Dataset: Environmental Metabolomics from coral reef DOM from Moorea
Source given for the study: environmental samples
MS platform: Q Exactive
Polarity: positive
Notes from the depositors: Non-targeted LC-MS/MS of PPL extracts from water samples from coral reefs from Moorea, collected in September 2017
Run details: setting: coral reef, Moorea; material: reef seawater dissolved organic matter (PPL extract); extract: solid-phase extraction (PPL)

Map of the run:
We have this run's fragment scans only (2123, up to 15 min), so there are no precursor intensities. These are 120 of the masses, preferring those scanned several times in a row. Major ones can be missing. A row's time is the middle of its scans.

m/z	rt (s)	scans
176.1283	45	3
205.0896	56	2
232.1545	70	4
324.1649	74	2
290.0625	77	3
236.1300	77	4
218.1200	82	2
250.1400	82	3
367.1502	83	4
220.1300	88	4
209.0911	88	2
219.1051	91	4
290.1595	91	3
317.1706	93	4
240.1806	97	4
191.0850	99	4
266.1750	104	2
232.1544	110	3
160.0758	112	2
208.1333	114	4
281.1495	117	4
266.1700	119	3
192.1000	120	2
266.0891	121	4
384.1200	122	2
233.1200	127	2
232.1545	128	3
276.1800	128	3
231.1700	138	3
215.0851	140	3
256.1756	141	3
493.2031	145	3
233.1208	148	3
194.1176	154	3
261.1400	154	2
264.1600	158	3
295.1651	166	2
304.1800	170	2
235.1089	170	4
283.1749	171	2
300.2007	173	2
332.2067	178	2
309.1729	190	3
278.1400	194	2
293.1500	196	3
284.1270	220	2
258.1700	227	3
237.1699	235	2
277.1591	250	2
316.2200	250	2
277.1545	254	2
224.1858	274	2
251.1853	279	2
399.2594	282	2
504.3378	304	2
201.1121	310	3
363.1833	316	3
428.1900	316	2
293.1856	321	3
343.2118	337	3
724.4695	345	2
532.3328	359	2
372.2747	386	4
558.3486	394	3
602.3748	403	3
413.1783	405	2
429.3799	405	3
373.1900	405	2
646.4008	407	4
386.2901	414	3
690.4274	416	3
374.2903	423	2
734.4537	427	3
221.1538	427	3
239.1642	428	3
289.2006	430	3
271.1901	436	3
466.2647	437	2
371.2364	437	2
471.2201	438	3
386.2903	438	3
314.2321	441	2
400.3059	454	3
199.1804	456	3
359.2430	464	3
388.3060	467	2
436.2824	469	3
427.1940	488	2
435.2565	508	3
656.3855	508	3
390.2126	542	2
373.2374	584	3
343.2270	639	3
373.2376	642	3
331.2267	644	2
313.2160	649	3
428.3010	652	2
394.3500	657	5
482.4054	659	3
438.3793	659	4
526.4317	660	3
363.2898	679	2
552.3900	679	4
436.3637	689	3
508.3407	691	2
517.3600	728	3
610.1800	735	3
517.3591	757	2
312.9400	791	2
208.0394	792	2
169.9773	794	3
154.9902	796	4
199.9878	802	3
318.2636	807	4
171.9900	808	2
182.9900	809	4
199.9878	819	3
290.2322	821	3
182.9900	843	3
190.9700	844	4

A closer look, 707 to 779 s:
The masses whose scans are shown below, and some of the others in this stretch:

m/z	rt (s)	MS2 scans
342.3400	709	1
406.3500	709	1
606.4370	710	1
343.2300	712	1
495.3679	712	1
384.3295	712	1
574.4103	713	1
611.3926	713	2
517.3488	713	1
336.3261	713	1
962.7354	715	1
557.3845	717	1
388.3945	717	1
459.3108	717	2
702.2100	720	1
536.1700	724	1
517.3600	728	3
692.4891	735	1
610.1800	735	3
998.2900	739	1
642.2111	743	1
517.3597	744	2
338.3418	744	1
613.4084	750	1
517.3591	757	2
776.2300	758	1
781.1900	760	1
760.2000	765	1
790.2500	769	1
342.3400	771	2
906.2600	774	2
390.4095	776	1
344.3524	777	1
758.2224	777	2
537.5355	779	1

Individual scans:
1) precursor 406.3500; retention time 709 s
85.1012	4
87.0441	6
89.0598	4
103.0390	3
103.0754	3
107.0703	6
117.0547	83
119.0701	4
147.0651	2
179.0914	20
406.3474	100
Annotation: Fragments with one fitting formula: 119.0701 C5H11O3+, 117.0547 C5H9O3+, 107.0703 C4H11O3+, 87.0441 C4H7O2+.

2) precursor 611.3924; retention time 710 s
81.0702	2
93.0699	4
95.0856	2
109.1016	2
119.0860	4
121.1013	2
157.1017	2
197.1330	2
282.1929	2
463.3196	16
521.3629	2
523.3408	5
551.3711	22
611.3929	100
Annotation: Best ion formula, uncertain: C35H56NaO7+.
Peak formulas, by exact mass: 81.0702 C6H9+; 93.0699 C7H9+; 95.0856 C7H11+; 109.1016 C8H13+; 119.0860 C9H11+; 121.1013 C9H13+; 157.1017 C12H13+; 197.1330 C15H17+; 463.3196 C29H44NaO3+ (loss of C6H12O4); 521.3629 C34H49O4+; 551.3711 C33H52NaO5+ (loss of C2H4O2); 611.3929 precursor

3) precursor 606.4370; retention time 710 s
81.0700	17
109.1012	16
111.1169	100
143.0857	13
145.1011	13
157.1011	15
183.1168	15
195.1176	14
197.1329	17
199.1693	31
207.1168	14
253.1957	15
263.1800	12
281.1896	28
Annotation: Best ion formula, uncertain: C35H60NO7+.
Peak formulas, by exact mass: 81.0700 C6H9+; 109.1012 C8H13+; 111.1169 C8H15+; 143.0857 C11H11+; 145.1011 C11H13+; 157.1011 C12H13+; 183.1168 C14H15+; 195.1176 C15H15+; 197.1329 C15H17+; 199.1693 C12H23O2+; 207.1168 C16H15+; 253.1957 C19H25+; 263.1800 C20H23+; 281.1896 C20H25O+

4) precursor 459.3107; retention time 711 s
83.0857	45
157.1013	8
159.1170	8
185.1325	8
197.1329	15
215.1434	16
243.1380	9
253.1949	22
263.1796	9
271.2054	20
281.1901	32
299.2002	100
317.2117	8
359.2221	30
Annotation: Best ion formula, uncertain: C28H43O5+.
Peak formulas, by exact mass: 83.0857 C6H11+; 157.1013 C12H13+; 159.1170 C12H15+; 185.1325 C14H17+; 197.1329 C15H17+; 215.1434 C15H19O+; 243.1380 C16H19O2+; 253.1949 C19H25+; 271.2054 C19H27O+ (loss of C9H16O4); 281.1901 C20H25O+ (loss of C8H18O4); 299.2002 C20H27O2+ (loss of C8H16O3); 317.2117 C20H29O3+ (loss of C8H14O2); 359.2221 C22H31O4+ (loss of C6H12O)

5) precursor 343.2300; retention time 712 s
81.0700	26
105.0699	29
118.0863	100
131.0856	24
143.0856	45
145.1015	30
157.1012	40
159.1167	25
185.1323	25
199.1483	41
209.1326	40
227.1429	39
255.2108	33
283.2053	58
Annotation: Fragments with one fitting formula: 143.0856 C11H11+, 131.0856 C10H11+, 118.0863 C5H12NO2+, 105.0699 C8H9+, 81.0700 C6H9+.

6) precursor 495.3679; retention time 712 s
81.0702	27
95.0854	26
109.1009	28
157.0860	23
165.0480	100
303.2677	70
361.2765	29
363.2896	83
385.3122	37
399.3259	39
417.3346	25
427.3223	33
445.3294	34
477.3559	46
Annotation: Likely formula C29H50O6 ([M+H]+, ion C29H51O6+).
Peak formulas, by exact mass: 81.0702 C6H9+; 95.0854 C7H11+; 109.1009 C8H13+; 157.0860 C8H13O3+; 303.2677 C21H35O+ (loss of C8H16O5); 363.2896 C23H39O3+ (loss of C6H12O3); 399.3259 C27H43O2+; 427.3223 C28H43O3+; 477.3559 C29H49O5+ (loss of H2O)

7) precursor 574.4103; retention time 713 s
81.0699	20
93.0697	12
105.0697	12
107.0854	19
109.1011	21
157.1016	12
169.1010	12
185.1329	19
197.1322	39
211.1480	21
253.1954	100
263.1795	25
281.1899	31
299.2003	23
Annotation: Likely formula C34H52O6 ([M+NH4]+, ion C34H56NO6+).
Peak formulas, by exact mass: 81.0699 C6H9+; 93.0697 C7H9+; 105.0697 C8H9+; 107.0854 C8H11+; 109.1011 C8H13+; 157.1016 C12H13+; 169.1010 C13H13+; 185.1329 C14H17+; 197.1322 C15H17+; 211.1480 C16H19+; 253.1954 C19H25+; 263.1795 C20H23+; 281.1899 C20H25O+; 299.2003 C20H27O2+

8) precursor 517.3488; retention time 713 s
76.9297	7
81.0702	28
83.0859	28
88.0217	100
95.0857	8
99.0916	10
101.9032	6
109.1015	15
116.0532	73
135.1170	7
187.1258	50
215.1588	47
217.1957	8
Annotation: Appears at about the same time as scan 6, and together they fit one molecule, C29H50O6, as [M+H]+ there and [M+Na]+ here. So this ion is probably C29H50NaO6+.

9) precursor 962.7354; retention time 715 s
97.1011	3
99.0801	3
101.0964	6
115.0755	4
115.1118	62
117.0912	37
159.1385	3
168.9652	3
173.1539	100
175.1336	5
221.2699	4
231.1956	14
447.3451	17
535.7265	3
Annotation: Best ion formula, uncertain: C49H104NO16+.
Peak formulas, by exact mass: 101.0964 C6H13O+; 115.0755 C6H11O2+; 115.1118 C7H15O+; 117.0912 C6H13O2+; 173.1539 C10H21O2+; 175.1336 C9H19O3+; 231.1956 C13H27O3+; 447.3451 C28H47O4+
Structure candidates for C49H100O16 [M+NH4]+, most likely first: CCCCOCC(C)OCC(C)OCC(C)OCC(C)OCC(C)OCC(C)OCC(C)OCC(C)OCC(C)OCC(C)OCC(C)OCC(C)OCC(C)OCC(C)OCC(C)O (in silico) (0.13); something else (0.87)

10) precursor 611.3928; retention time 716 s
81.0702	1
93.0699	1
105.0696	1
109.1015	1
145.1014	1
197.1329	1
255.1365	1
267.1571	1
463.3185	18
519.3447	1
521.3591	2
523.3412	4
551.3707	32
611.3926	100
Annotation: Likely formula C35H56O7 ([M+Na]+, ion C35H56NaO7+).
Peak formulas, by exact mass: 81.0702 C6H9+; 463.3185 C29H44NaO3+ (loss of C6H12O4); 521.3591 C32H50NaO4+ (loss of C3H6O3); 551.3707 C33H52NaO5+ (loss of C2H4O2); 611.3926 precursor

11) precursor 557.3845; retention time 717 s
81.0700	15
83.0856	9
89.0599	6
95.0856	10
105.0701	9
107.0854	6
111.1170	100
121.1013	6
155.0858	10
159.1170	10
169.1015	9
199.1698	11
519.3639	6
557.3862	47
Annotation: Ion formula C34H53O6+; adduct and structure open.
Peak formulas, by exact mass: 81.0700 C6H9+; 83.0856 C6H11+; 95.0856 C7H11+; 105.0701 C8H9+; 107.0854 C8H11+; 111.1170 C8H15+; 121.1013 C9H13+; 155.0858 C12H11+; 159.1170 C12H15+; 169.1015 C13H13+; 199.1698 C12H23O2+; 557.3862 precursor

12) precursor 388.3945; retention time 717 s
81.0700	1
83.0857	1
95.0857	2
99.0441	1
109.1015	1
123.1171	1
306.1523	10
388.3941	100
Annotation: Best ion formula, uncertain: C27H50N+. This scan alone may not settle the call.

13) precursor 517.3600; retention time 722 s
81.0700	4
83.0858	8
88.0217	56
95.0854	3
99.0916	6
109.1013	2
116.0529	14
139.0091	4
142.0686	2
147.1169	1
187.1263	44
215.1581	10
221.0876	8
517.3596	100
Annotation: Formula candidates: C27H54N2O3PS+ 0.18. Fragments with one fitting formula: 99.0916 C5H11N2+, 95.0854 C7H11+, 83.0858 C6H11+, 81.0700 C6H9+.

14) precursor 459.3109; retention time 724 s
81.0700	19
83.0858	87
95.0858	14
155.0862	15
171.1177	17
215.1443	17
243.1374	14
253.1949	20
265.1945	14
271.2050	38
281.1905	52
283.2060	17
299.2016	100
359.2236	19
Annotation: Best ion formula, uncertain: C28H43O5+.
Peak formulas, by exact mass: 81.0700 C6H9+; 83.0858 C6H11+; 95.0858 C7H11+; 155.0862 C12H11+; 171.1177 C13H15+; 243.1374 C16H19O2+; 253.1949 C19H25+; 265.1945 C20H25+ (loss of C8H18O5); 271.2050 C19H27O+ (loss of C9H16O4); 281.1905 C20H25O+ (loss of C8H18O4); 283.2060 C20H27O+ (loss of C8H16O4); 299.2016 C20H27O2+ (loss of C8H16O3)

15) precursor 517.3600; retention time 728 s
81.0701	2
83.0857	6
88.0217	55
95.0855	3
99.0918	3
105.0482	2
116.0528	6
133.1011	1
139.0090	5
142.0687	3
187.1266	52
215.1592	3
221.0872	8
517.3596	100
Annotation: Formula candidates: C27H54N2O3PS+ 0.22. Fragments with one fitting formula: 99.0918 C5H11N2+, 95.0855 C7H11+, 83.0857 C6H11+.

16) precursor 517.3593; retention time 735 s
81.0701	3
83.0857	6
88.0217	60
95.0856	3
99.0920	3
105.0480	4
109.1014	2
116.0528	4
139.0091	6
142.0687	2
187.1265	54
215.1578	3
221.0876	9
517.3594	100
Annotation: Fragments with one fitting formula: 99.0920 C5H11N2+, 83.0857 C6H11+.

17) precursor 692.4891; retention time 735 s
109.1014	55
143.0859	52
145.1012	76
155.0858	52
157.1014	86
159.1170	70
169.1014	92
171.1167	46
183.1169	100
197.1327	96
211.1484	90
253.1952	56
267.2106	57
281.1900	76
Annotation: Formula candidates: C43H66NO6+ 0.62. If C43H66NO6+: assigned ions: 281.1900 C20H25O+, 267.2106 C20H27+, 253.1952 C19H25+, 211.1484 C16H19+, 197.1327 C15H17+, 183.1169 C14H15+, 171.1167 C13H15+, 169.1014 C13H13+, 159.1170 C12H15+, 157.1014 C12H13+, 155.0858 C12H11+, 145.1012 C11H13+, 143.0859 C11H11+, 109.1014 C8H13+.

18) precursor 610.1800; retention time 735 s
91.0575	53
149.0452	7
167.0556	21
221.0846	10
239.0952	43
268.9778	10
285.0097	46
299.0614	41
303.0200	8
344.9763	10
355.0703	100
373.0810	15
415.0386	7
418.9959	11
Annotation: Reads as siloxane background ion.

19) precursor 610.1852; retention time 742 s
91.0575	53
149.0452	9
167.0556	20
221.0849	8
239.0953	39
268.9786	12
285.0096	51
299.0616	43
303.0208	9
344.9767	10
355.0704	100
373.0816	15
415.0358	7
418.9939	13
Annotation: Reads as siloxane background ion.

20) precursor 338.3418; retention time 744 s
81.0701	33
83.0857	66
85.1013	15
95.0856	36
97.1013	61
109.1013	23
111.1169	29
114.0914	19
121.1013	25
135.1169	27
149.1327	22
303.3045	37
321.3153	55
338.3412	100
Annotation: Likely formula C22H43NO ([M+H]+, ion C22H44NO+). Class: Fatty Acyls.
Peak formulas, by exact mass: 81.0701 C6H9+; 83.0857 C6H11+; 85.1013 C6H13+; 95.0856 C7H11+; 97.1013 C7H13+; 109.1013 C8H13+; 111.1169 C8H15+; 114.0914 C6H12NO+; 121.1013 C9H13+; 135.1169 C10H15+; 149.1327 C11H17+; 303.3045 C22H39+ (loss of H2O + NH3); 321.3153 C22H41O+ (loss of NH3); 338.3412 precursor

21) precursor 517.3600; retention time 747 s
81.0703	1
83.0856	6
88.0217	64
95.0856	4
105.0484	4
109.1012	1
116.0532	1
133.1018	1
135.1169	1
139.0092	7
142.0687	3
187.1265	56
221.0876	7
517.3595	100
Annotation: Fragments with one fitting formula: 95.0856 C7H11+, 83.0856 C6H11+.

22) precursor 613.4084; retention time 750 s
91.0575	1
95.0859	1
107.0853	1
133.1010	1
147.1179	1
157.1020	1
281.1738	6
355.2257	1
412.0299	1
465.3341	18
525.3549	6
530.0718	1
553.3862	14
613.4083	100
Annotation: Losses from the precursor: C2H4O2 to 553.3862. Fragments with one fitting formula: 133.1010 C10H13+, 107.0853 C8H11+, 95.0859 C7H11+.

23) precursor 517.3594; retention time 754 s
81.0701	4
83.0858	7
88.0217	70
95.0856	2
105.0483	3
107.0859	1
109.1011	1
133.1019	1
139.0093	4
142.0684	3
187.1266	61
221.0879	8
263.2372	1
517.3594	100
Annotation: Fragments with one fitting formula: 83.0858 C6H11+, 81.0701 C6H9+.

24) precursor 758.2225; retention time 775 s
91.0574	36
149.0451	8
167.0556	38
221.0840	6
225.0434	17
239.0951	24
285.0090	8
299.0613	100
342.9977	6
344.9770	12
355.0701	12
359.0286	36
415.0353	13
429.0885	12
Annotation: Reads as siloxane background ion.

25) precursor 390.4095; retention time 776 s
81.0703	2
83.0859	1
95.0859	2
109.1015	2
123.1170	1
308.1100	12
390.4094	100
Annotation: Fragments with one fitting formula: 123.1170 C9H15+, 109.1015 C8H13+, 95.0859 C7H11+, 83.0859 C6H11+, 81.0703 C6H9+.

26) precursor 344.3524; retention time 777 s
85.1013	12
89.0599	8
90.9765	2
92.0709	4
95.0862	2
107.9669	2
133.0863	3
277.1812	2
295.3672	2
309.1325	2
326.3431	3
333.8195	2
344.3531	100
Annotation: Losses from the precursor: H2O to 326.3431. Fragments with one fitting formula: 133.0863 C6H13O3+, 92.0709 C3H10NO2+, 89.0599 C4H9O2+, 85.1013 C6H13+. Often a marker: 133.0863 (polyethylene glycol unit), 89.0599 (polyethylene glycol unit); isomers are possible.

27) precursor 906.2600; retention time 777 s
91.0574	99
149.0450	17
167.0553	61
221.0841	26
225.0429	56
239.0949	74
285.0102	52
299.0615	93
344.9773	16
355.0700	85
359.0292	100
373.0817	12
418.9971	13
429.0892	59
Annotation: Reads as siloxane background ion.

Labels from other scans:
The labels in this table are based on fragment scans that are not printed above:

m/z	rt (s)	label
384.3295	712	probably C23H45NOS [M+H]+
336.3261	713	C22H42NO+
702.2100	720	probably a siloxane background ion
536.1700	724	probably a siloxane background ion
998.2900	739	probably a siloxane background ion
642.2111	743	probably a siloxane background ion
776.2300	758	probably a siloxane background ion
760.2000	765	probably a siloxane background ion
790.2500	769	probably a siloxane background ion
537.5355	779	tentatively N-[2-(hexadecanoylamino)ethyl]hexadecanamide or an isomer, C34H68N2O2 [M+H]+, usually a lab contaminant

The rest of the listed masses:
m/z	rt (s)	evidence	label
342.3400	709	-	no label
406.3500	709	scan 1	no label
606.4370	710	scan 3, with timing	probably [M+NH4]+ of the molecule that gives 611.3926 (C35H56O7)
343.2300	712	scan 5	no label
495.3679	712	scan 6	probably C29H50O6 [M+H]+
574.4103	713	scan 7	probably C34H52O6 [M+NH4]+
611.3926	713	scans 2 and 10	probably C35H56O7 [M+Na]+
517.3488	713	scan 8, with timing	probably [M+Na]+ of the molecule that gives 495.3679 (C29H50O6)
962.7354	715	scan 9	tentatively C49H104NO16+
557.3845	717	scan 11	C34H53O6+
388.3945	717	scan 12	tentatively C27H50N+
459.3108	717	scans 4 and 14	tentatively C28H43O5+
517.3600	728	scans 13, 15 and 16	no label
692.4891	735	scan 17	no label
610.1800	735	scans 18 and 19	probably a siloxane background ion
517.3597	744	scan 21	no label
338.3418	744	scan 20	probably C22H43NO [M+H]+
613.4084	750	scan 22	no label
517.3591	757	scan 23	no label
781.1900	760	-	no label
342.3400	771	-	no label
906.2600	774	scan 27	probably a siloxane background ion
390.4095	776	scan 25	no label
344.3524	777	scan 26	no label
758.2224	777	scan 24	probably a siloxane background ion

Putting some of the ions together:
- At 712 s, 2 masses probably come from one molecule, C29H50O6: 495.3679 [M+H]+ and 517.3488 [M+Na]+.
- At 713 s, 2 masses probably come from one molecule, C35H56O7: 611.3926 [M+Na]+ and 606.4370 [M+NH4]+.